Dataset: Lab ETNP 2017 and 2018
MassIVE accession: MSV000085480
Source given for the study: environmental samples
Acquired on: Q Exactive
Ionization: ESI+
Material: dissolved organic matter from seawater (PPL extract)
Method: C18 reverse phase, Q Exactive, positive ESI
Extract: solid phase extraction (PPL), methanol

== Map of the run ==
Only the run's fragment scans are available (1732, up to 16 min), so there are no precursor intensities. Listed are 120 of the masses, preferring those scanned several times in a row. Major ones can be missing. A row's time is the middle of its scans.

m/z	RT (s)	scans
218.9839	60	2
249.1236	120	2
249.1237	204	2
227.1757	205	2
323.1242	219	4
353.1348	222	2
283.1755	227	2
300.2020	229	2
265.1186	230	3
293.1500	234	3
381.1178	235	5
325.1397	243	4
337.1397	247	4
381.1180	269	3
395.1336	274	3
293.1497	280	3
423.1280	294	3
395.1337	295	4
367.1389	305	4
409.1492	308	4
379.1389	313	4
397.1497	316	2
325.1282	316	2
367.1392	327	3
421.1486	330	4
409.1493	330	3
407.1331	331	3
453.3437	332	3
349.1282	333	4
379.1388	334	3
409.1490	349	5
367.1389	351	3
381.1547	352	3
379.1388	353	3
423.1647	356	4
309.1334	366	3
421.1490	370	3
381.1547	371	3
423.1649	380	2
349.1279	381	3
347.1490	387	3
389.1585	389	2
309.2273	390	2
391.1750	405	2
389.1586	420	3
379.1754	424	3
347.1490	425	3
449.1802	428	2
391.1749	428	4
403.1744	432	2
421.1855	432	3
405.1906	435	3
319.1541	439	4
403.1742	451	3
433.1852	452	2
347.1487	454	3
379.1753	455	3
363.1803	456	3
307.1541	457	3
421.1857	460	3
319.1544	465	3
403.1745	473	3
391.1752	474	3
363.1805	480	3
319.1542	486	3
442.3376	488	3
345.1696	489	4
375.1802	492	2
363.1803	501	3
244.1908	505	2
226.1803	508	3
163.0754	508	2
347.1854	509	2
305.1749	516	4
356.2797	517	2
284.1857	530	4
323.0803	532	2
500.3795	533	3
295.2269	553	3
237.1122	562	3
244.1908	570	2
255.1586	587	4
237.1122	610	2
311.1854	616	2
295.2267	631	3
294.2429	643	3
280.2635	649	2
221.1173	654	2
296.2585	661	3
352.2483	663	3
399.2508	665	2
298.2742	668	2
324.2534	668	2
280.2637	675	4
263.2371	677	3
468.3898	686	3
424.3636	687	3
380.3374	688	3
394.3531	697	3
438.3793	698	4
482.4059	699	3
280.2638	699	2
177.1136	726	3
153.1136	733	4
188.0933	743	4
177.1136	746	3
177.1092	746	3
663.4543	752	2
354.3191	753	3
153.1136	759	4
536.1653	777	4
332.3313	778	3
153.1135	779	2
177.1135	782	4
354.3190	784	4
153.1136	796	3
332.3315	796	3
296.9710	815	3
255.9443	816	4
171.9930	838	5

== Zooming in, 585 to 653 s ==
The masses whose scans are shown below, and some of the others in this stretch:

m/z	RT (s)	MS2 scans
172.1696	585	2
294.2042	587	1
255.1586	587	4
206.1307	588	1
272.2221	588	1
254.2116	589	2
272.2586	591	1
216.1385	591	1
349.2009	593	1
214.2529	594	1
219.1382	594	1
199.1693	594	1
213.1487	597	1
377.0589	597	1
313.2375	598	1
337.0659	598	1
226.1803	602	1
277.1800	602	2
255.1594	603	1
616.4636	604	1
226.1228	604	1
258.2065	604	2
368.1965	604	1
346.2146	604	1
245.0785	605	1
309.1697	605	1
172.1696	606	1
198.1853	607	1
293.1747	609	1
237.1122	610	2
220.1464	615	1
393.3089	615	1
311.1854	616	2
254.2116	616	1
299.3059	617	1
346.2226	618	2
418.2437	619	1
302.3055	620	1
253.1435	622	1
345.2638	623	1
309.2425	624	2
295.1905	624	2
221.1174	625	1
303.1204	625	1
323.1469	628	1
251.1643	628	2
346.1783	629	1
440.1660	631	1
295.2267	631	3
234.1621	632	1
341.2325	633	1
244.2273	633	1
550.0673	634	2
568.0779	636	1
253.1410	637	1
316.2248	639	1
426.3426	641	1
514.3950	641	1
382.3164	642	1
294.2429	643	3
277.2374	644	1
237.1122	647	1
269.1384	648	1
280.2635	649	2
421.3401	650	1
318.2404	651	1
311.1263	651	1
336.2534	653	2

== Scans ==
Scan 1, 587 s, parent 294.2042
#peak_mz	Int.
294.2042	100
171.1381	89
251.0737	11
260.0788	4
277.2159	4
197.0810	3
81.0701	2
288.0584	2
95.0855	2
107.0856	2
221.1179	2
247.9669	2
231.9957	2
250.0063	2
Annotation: Likely formula C15H29NO3 ([M+Na]+, ion C15H29NNaO3+). This ion alone may not settle the call. Estimated probability 0.89.
Peaks:
- 171.1381: C10H19O2+
- 294.2042: C15H29NNaO3+ precursor

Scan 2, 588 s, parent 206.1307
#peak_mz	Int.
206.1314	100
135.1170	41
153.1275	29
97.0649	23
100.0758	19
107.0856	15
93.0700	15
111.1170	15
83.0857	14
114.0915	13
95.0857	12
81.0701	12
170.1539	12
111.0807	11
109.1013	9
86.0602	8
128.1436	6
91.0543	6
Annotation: Ion formula probably C10H21ClNO+. Estimated probability 0.80.
Peaks:
- 81.0701: C6H9+
- 83.0857: C6H11+
- 86.0602: C4H8NO+
- 93.0700: C7H9+
- 95.0857: C7H11+
- 97.0649: C6H9O+
- 100.0758: C5H10NO+
- 107.0856: C8H11+
- 109.1013: C8H13+
- 111.0807: C7H11O+
- 111.1170: C8H15+ (loss of C2H6ClNO)
- 114.0915: C6H12NO+ (loss of C4H9Cl)
- 128.1436: C8H18N+ (loss of C2H3ClO)
- 170.1539: C10H20NO+ (loss of HCl)
- 206.1314: C10H21ClNO+ precursor

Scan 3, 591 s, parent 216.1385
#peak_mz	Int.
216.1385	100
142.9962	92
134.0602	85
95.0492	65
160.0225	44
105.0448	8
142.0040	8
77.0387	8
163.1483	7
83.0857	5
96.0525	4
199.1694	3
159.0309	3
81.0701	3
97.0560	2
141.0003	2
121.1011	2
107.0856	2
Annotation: Likely formula C14H17NO ([M+H]+, ion C14H18NO+). Estimated probability 0.86.
Structure candidates for C14H17NO [M+H]+, most likely first:
- 2-cyclohexyl-3H-isoindol-1-one, O=C1c2ccccc2CN1C1CCCCC1: 0.41
- other: 0.59
Peaks:
- 77.0387: C6H5+
- 83.0857: C6H11+
- 95.0492: C6H7O+
- 134.0602: C8H8NO+ (loss of C6H10)
- 216.1385: C14H18NO+ precursor

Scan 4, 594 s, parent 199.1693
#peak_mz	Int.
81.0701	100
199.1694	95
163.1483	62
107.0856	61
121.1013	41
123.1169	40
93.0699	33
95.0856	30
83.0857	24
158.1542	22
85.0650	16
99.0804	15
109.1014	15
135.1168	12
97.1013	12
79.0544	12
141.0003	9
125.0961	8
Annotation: The ion is C12H23O2+. Estimated probability 1.00.
Peaks:
- 79.0544: C6H7+
- 81.0701: C6H9+
- 83.0857: C6H11+
- 85.0650: C5H9O+
- 93.0699: C7H9+
- 95.0856: C7H11+
- 97.1013: C7H13+
- 99.0804: C6H11O+
- 107.0856: C8H11+
- 109.1014: C8H13+ (loss of C4H10O2)
- 121.1013: C9H13+
- 123.1169: C9H15+ (loss of C3H8O2)
- 125.0961: C8H13O+ (loss of C4H10O)
- 135.1168: C10H15+
- 163.1483: C12H19+ (loss of 2 H2O)
- 199.1694: C12H23O2+ precursor

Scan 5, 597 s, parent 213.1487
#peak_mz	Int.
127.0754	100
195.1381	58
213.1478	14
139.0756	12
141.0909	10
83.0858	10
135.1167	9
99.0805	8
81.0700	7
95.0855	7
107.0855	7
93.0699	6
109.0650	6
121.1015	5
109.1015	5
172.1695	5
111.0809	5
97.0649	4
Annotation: The ion is C12H21O3+. Estimated probability 1.00.
Peaks:
- 81.0700: C6H9+
- 83.0858: C6H11+
- 93.0699: C7H9+
- 95.0855: C7H11+
- 97.0649: C6H9O+
- 99.0805: C6H11O+
- 107.0855: C8H11+
- 109.0650: C7H9O+
- 109.1015: C8H13+
- 111.0809: C7H11O+
- 121.1015: C9H13+ (loss of C3H8O3)
- 127.0754: C7H11O2+ (loss of C5H10O)
- 135.1167: C10H15+ (loss of C2H6O3)
- 139.0756: C8H11O2+ (loss of C4H10O)
- 141.0909: C8H13O2+ (loss of C4H8O)
- 195.1381: C12H19O2+ (loss of H2O)
- 213.1478: C12H21O3+ precursor

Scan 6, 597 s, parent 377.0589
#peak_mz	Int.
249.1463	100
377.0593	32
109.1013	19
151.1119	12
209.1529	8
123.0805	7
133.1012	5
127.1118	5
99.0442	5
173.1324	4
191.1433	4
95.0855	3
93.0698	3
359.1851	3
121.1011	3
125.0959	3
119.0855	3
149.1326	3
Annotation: Fragments with one fitting formula: 151.1119 C10H15O+, 123.0805 C8H11O+, 109.1013 C8H13+.

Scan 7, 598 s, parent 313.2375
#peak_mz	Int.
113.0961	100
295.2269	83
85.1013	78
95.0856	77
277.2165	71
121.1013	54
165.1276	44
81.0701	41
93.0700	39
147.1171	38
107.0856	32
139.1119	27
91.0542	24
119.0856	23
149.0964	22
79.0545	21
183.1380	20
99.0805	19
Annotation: The ion is C18H33O4+. Estimated probability 0.99.
Structure candidates for C18H32O4 [M+H]+, most likely first:
- 10,12-dioxooctadecanoic acid, CCCCCCC(=O)CC(=O)CCCCCCCCC(=O)O: 0.13
- other: 0.87
Peaks:
- 79.0545: C6H7+
- 81.0701: C6H9+
- 85.1013: C6H13+
- 91.0542: C7H7+
- 93.0700: C7H9+
- 95.0856: C7H11+
- 99.0805: C6H11O+
- 107.0856: C8H11+
- 113.0961: C7H13O+
- 119.0856: C9H11+
- 121.1013: C9H13+
- 139.1119: C9H15O+
- 147.1171: C11H15+
- 149.0964: C10H13O+
- 165.1276: C11H17O+
- 183.1380: C11H19O2+
- 277.2165: C18H29O2+ (loss of 2 H2O)
- 295.2269: C18H31O3+ (loss of H2O)

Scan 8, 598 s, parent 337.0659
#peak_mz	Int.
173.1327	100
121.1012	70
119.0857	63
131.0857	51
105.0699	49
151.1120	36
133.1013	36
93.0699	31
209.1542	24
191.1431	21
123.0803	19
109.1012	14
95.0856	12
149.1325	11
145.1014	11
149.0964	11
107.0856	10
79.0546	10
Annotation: Fragments with one fitting formula: 133.1013 C10H13+, 131.0857 C10H11+, 123.0803 C8H11O+, 121.1012 C9H13+, 119.0857 C9H11+, 109.1012 C8H13+, 107.0856 C8H11+, 105.0699 C8H9+, 95.0856 C7H11+, 93.0699 C7H9+, 79.0546 C6H7+. Formula candidates: C14H18BrN4O+ 0.10; C17H18ClO3S+ 0.08.

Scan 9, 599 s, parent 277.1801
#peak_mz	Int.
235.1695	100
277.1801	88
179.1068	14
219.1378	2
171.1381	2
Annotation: The ion is C17H25O3+. Estimated probability 0.99.
Peaks:
- 179.1068: C11H15O2+ (loss of C6H10O)
- 235.1695: C15H23O2+ (loss of C2H2O)
- 277.1801: C17H25O3+ precursor

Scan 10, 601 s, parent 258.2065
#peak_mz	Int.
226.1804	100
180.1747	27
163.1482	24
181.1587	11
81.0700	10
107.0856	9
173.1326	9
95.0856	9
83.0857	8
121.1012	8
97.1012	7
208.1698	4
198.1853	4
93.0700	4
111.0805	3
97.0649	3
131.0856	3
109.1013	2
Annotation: The ion is C14H28NO3+. Estimated probability 1.00. Class: Fatty Acyls.
Peaks:
- 81.0700: C6H9+
- 83.0857: C6H11+
- 95.0856: C7H11+
- 97.1012: C7H13+
- 107.0856: C8H11+
- 121.1012: C9H13+
- 163.1482: C12H19+
- 173.1326: C13H17+
- 180.1747: C12H22N+ (loss of C2H6O3)
- 181.1587: C12H21O+ (loss of C2H7NO2)
- 198.1853: C12H24NO+ (loss of C2H4O2)
- 208.1698: C13H22NO+
- 226.1804: C13H24NO2+ (loss of CH4O)

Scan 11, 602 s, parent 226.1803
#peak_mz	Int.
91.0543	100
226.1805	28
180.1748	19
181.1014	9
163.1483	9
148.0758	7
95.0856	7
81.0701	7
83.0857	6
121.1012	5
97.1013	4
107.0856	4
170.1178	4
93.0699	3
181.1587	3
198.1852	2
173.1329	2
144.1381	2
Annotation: The ion is C13H24NO2+. Estimated probability 0.96.
Peaks:
- 81.0701: C6H9+
- 83.0857: C6H11+
- 91.0543: C7H7+
- 95.0856: C7H11+
- 97.1013: C7H13+
- 107.0856: C8H11+
- 121.1012: C9H13+
- 163.1483: C12H19+ (loss of CH5NO2)
- 180.1748: C12H22N+ (loss of CH2O2)
- 226.1805: C13H24NO2+ precursor

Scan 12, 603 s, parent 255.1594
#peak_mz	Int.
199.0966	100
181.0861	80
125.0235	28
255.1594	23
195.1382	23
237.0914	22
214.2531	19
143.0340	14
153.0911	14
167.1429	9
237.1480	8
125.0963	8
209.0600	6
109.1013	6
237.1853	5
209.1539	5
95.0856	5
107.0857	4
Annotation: The ion is C14H23O4+. Estimated probability 0.99.
Peaks:
- 95.0856: C7H11+
- 107.0857: C8H11+
- 109.1013: C8H13+
- 125.0235: C6H5O3+
- 125.0963: C8H13O+
- 143.0340: C6H7O4+
- 153.0911: C9H13O2+
- 167.1429: C11H19O+ (loss of C3H4O3)
- 181.0861: C10H13O3+ (loss of C4H10O)
- 195.1382: C12H19O2+ (loss of C2H4O2)
- 199.0966: C10H15O4+ (loss of C4H8)
- 209.1539: C13H21O2+ (loss of CH2O2)
- 237.1480: C14H21O3+ (loss of H2O)
- 255.1594: C14H23O4+ precursor

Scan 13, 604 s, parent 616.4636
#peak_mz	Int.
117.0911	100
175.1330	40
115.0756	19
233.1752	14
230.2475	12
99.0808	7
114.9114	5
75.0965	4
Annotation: [M+NH4]+ of C30H62O11: PPG (10), CC(O)COC(C)COC(C)COC(C)COC(C)COC(C)COC(C)COC(C)COC(C)COC(C)CO, or an isomer much like it. Estimated probability 0.93. Class: Organooxygen compounds.
Structure candidates for C30H62O11 [M+NH4]+, most likely first:
- PPG (10), CC(O)COC(C)COC(C)COC(C)COC(C)COC(C)COC(C)COC(C)COC(C)COC(C)CO: 0.47
- CC(O)COC(C)COC(C)COC(C)COC(C)COCC(C)OCC(C)OCC(C)OCC(C)OCC(C)O: 0.10
- other: 0.43
Peaks:
- 99.0808: C6H11O+
- 115.0756: C6H11O2+
- 117.0911: C6H13O2+
- 175.1330: C9H19O3+
- 230.2475: C14H32NO+
- 233.1752: C12H25O4+

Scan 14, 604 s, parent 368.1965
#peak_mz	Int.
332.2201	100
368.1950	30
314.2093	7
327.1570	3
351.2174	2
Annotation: Ion formula probably C18H32ClNNaO3+. Estimated probability 0.66.
Peaks:
- 332.2201: C18H31NNaO3+ (loss of HCl)
- 368.1950: C18H32ClNNaO3+ precursor

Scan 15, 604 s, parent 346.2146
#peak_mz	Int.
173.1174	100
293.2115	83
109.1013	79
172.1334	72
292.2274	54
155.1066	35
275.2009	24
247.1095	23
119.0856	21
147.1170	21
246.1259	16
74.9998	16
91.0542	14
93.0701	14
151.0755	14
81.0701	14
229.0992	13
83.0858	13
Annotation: Fragments with one fitting formula: 173.1174 C9H17O3+, 172.1334 C9H18NO2+, 155.1066 C9H15O2+, 151.0755 C9H11O2+, 147.1170 C11H15+, 119.0856 C9H11+, 109.1013 C8H13+, 93.0701 C7H9+, 91.0542 C7H7+, 83.0858 C6H11+, 81.0701 C6H9+. Formula candidates: C17H33NO4P+ 0.09.

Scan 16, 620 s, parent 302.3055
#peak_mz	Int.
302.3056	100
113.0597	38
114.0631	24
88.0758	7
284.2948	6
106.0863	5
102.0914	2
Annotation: Likely formula C18H36O2 ([M+NH4]+, ion C18H40NO2+).

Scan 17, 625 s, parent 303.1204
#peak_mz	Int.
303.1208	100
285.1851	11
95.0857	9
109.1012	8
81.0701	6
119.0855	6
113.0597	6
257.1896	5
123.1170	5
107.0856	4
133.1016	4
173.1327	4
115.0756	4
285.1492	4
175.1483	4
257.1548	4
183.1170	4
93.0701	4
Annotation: Likely formula C15H20O5 ([M+Na]+, ion C15H20NaO5+). Estimated probability 0.92.
Structure candidates for C15H20O5 [M+Na]+, most likely first:
- Phaseic acid, CC(C=CC1(O)C2(C)COC1(C)CC(=O)C2)=CC(=O)O: 0.04
- CC(C)C1C2OC(=O)C1C1CCC3(C)C(=O)OC13C2O: 0.03
- Asperaculin A, CC1(C)CC2(C)COC(=O)C3OC(=O)C4(O)CCC1C324: 0.03
- other: 0.90
Peaks:
- 81.0701: C6H9+
- 93.0701: C7H9+
- 95.0857: C7H11+
- 107.0856: C8H11+
- 109.1012: C8H13+
- 113.0597: C6H9O2+
- 115.0756: C6H11O2+
- 119.0855: C9H11+
- 123.1170: C9H15+
- 133.1016: C10H13+
- 173.1327: C13H17+
- 175.1483: C13H19+
- 183.1170: C14H15+
- 303.1208: C15H20NaO5+ precursor

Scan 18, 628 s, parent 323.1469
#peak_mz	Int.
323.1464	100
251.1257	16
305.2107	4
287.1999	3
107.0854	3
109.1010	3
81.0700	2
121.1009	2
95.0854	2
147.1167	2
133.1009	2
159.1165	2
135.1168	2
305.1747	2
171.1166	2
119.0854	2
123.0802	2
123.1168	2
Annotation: Ion formula probably C15H24NaO6+. Estimated probability 0.89.
Peaks:
- 81.0700: C6H9+
- 95.0854: C7H11+
- 107.0854: C8H11+
- 109.1010: C8H13+
- 119.0854: C9H11+
- 121.1009: C9H13+
- 123.0802: C8H11O+
- 123.1168: C9H15+
- 133.1009: C10H13+
- 135.1168: C10H15+
- 147.1167: C11H15+
- 159.1165: C12H15+
- 171.1166: C13H15+
- 251.1257: C12H20NaO4+ (loss of C3H4O2)
- 323.1464: C15H24NaO6+ precursor

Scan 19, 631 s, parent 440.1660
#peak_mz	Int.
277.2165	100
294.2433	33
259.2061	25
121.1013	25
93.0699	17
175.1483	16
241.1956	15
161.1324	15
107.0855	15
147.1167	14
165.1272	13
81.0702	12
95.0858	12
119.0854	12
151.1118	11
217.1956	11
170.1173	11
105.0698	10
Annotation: Ion formula probably C22H31ClNO4S+. Estimated probability 0.53.
Structure candidates for C22H30ClNO4S [M+H]+, most likely first:
- Cc1cc(Cl)ccc1S(=O)(=O)NCC1C2CCC(CC2)C1C=CCCCC(=O)O: 0.12
- other: 0.88
Peaks:
- 81.0702: C6H9+
- 93.0699: C7H9+
- 95.0858: C7H11+
- 105.0698: C8H9+
- 107.0855: C8H11+
- 119.0854: C9H11+
- 121.1013: C9H13+
- 147.1167: C11H15+
- 151.1118: C10H15O+
- 161.1324: C12H17+
- 165.1272: C11H17O+
- 170.1173: C9H16NO2+
- 175.1483: C13H19+
- 217.1956: C16H25+
- 241.1956: C18H25+
- 259.2061: C18H27O+
- 277.2165: C18H29O2+

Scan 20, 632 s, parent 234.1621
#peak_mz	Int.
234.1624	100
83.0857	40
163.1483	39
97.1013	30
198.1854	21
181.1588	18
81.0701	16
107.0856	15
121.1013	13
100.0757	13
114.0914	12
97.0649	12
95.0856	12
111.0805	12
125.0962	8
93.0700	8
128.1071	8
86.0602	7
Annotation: Tentatively 12-chlorododecanamide, NC(=O)CCCCCCCCCCCCl or a related isomer (C12H24ClNO, [M+H]+). Estimated probability 0.68.
Peaks:
- 81.0701: C6H9+
- 83.0857: C6H11+
- 86.0602: C4H8NO+
- 93.0700: C7H9+
- 95.0856: C7H11+
- 97.0649: C6H9O+
- 97.1013: C7H13+
- 100.0757: C5H10NO+
- 107.0856: C8H11+
- 111.0805: C7H11O+
- 114.0914: C6H12NO+
- 121.1013: C9H13+
- 125.0962: C8H13O+
- 128.1071: C7H14NO+
- 198.1854: C12H24NO+ (loss of HCl)
- 234.1624: C12H25ClNO+ precursor

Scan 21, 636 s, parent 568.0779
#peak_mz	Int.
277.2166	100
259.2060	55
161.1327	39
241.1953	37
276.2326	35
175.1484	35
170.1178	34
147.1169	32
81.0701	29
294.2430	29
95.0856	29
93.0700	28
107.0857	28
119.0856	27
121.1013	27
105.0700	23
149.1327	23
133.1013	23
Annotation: Fragments with one fitting formula: 170.1178 C9H16NO2+, 161.1327 C12H17+, 149.1327 C11H17+, 147.1169 C11H15+, 133.1013 C10H13+, 121.1013 C9H13+, 119.0856 C9H11+, 107.0857 C8H11+, 105.0700 C8H9+, 95.0856 C7H11+, 93.0700 C7H9+, 81.0701 C6H9+.

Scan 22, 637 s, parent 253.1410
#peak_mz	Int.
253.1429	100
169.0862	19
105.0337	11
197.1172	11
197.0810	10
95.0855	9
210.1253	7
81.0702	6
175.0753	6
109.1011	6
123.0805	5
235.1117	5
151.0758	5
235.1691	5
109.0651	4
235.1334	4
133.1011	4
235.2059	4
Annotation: Fragments with one fitting formula: 109.1011 C8H13+, 95.0855 C7H11+, 81.0702 C6H9+. Formula candidates: C12H22NaO4+ 0.18.

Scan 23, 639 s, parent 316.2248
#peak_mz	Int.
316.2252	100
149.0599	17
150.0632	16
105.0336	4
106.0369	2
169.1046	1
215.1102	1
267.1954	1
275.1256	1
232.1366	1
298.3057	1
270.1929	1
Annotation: Ion formula probably C18H31NNaO2+. This ion alone may not settle the call. Estimated probability 0.90.
Peaks:
- 105.0336: C7H5O+
- 149.0599: C9H9O2+
- 316.2252: C18H31NNaO2+ precursor

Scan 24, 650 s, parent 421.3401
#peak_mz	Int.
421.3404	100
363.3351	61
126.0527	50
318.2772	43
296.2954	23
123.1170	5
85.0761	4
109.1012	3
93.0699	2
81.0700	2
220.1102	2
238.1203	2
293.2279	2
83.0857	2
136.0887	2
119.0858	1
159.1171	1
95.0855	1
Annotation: Likely pendecamaine, CCCCCCCCCCCCCCCC(=O)NCCC[N+](C)(C)CC(=O)[O-] or a close isomer (C23H46N2O3, [M+Na]+). Estimated probability 0.77.
Peaks:
- 85.0761: C4H9N2+
- 93.0699: C7H9+
- 109.1012: C8H13+
- 123.1170: C9H15+
- 126.0527: C4H9NNaO2+
- 296.2954: C19H38NO+
- 318.2772: C19H37NNaO+
- 363.3351: C21H44N2NaO+ (loss of C2H2O2)
- 421.3404: C23H46N2NaO3+ precursor

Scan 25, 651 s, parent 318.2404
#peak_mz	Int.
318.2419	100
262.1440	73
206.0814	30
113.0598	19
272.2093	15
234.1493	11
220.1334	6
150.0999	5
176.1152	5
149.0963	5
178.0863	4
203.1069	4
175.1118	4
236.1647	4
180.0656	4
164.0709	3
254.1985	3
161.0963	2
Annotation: The ion is C18H33NNaO2+. This ion alone may not settle the call.

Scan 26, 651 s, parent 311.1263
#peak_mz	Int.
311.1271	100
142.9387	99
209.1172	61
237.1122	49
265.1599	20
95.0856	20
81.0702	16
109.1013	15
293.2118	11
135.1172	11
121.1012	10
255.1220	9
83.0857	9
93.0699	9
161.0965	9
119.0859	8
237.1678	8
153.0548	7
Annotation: Fragments with one fitting formula: 153.0548 C8H9O3+, 135.1172 C10H15+, 121.1012 C9H13+, 119.0859 C9H11+, 109.1013 C8H13+, 95.0856 C7H11+, 93.0699 C7H9+, 83.0857 C6H11+, 81.0702 C6H9+.

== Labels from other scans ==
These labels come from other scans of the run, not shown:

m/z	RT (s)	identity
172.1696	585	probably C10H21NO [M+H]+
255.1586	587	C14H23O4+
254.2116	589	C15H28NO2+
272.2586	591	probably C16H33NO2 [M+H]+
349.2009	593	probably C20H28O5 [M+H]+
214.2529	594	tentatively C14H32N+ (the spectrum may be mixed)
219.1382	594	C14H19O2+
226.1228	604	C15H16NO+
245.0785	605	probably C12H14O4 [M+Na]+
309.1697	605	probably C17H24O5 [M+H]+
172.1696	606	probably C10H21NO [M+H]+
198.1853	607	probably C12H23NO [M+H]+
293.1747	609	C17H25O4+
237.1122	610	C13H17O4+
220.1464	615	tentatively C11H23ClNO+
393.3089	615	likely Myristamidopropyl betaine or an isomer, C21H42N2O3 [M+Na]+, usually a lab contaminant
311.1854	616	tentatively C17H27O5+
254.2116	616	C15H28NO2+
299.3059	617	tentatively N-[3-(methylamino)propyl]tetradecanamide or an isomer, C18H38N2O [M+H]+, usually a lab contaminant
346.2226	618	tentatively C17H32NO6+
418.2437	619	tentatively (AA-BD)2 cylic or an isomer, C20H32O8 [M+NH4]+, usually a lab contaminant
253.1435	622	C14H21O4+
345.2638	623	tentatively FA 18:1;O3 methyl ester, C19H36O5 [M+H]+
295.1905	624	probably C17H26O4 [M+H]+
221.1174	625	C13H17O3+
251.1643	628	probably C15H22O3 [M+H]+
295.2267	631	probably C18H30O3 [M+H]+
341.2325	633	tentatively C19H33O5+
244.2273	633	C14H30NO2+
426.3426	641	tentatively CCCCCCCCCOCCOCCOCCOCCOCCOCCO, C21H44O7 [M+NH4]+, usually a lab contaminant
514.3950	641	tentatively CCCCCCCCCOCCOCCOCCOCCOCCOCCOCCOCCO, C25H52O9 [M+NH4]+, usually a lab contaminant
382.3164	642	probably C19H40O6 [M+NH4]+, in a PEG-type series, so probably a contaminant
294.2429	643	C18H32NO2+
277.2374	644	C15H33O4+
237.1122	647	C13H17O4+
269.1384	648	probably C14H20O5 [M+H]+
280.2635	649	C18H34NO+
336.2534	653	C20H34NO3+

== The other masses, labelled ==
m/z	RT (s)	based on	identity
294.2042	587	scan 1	probably C15H29NO3 [M+Na]+
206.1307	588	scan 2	tentatively C10H21ClNO+
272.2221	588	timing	probably [M+H]+ of the molecule that gives 294.2042 (C15H29NO3)
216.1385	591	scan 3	probably C14H17NO [M+H]+
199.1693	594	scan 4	C12H23O2+
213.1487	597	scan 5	C12H21O3+
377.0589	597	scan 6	unlabelled
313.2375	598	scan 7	C18H33O4+
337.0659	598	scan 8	unlabelled
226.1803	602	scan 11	C13H24NO2+
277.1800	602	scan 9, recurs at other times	C17H25O3+ (perhaps background, or a peak's tail)
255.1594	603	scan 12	C14H23O4+
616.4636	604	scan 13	PPG (10) or an isomer, C30H62O11 [M+NH4]+, usually a lab contaminant
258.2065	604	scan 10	C14H28NO3+
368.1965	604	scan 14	tentatively C18H32ClNNaO3+
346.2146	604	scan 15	unlabelled
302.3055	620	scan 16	probably C18H36O2 [M+NH4]+
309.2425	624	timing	probably [M+H-2H2O]+ of the molecule that gives 345.2638 (tentatively FA 18:1;O3 methyl ester)
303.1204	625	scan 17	probably C15H20O5 [M+Na]+
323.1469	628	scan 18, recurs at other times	tentatively C15H24NaO6+ (perhaps background, or a peak's tail)
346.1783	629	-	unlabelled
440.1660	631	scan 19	tentatively C22H31ClNO4S+
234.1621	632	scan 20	tentatively 12-chlorododecanamide or an isomer, C12H24ClNO [M+H]+
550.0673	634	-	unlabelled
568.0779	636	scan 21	unlabelled
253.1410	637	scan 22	unlabelled
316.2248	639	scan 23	tentatively C18H31NNaO2+
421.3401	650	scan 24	likely pendecamaine or an isomer, C23H46N2O3 [M+Na]+, usually a lab contaminant
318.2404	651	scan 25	probably C18H33NNaO2+
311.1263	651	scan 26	unlabelled

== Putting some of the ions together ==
- At 587 s, 2 masses probably come from one molecule, C15H29NO3: 294.2042 [M+Na]+ and 272.2221 [M+H]+.
- At 623 s, 2 masses probably come from one molecule, tentatively FA 18:1;O3 methyl ester (C19H36O5): 345.2638 [M+H]+ and 309.2425 [M+H-2H2O]+.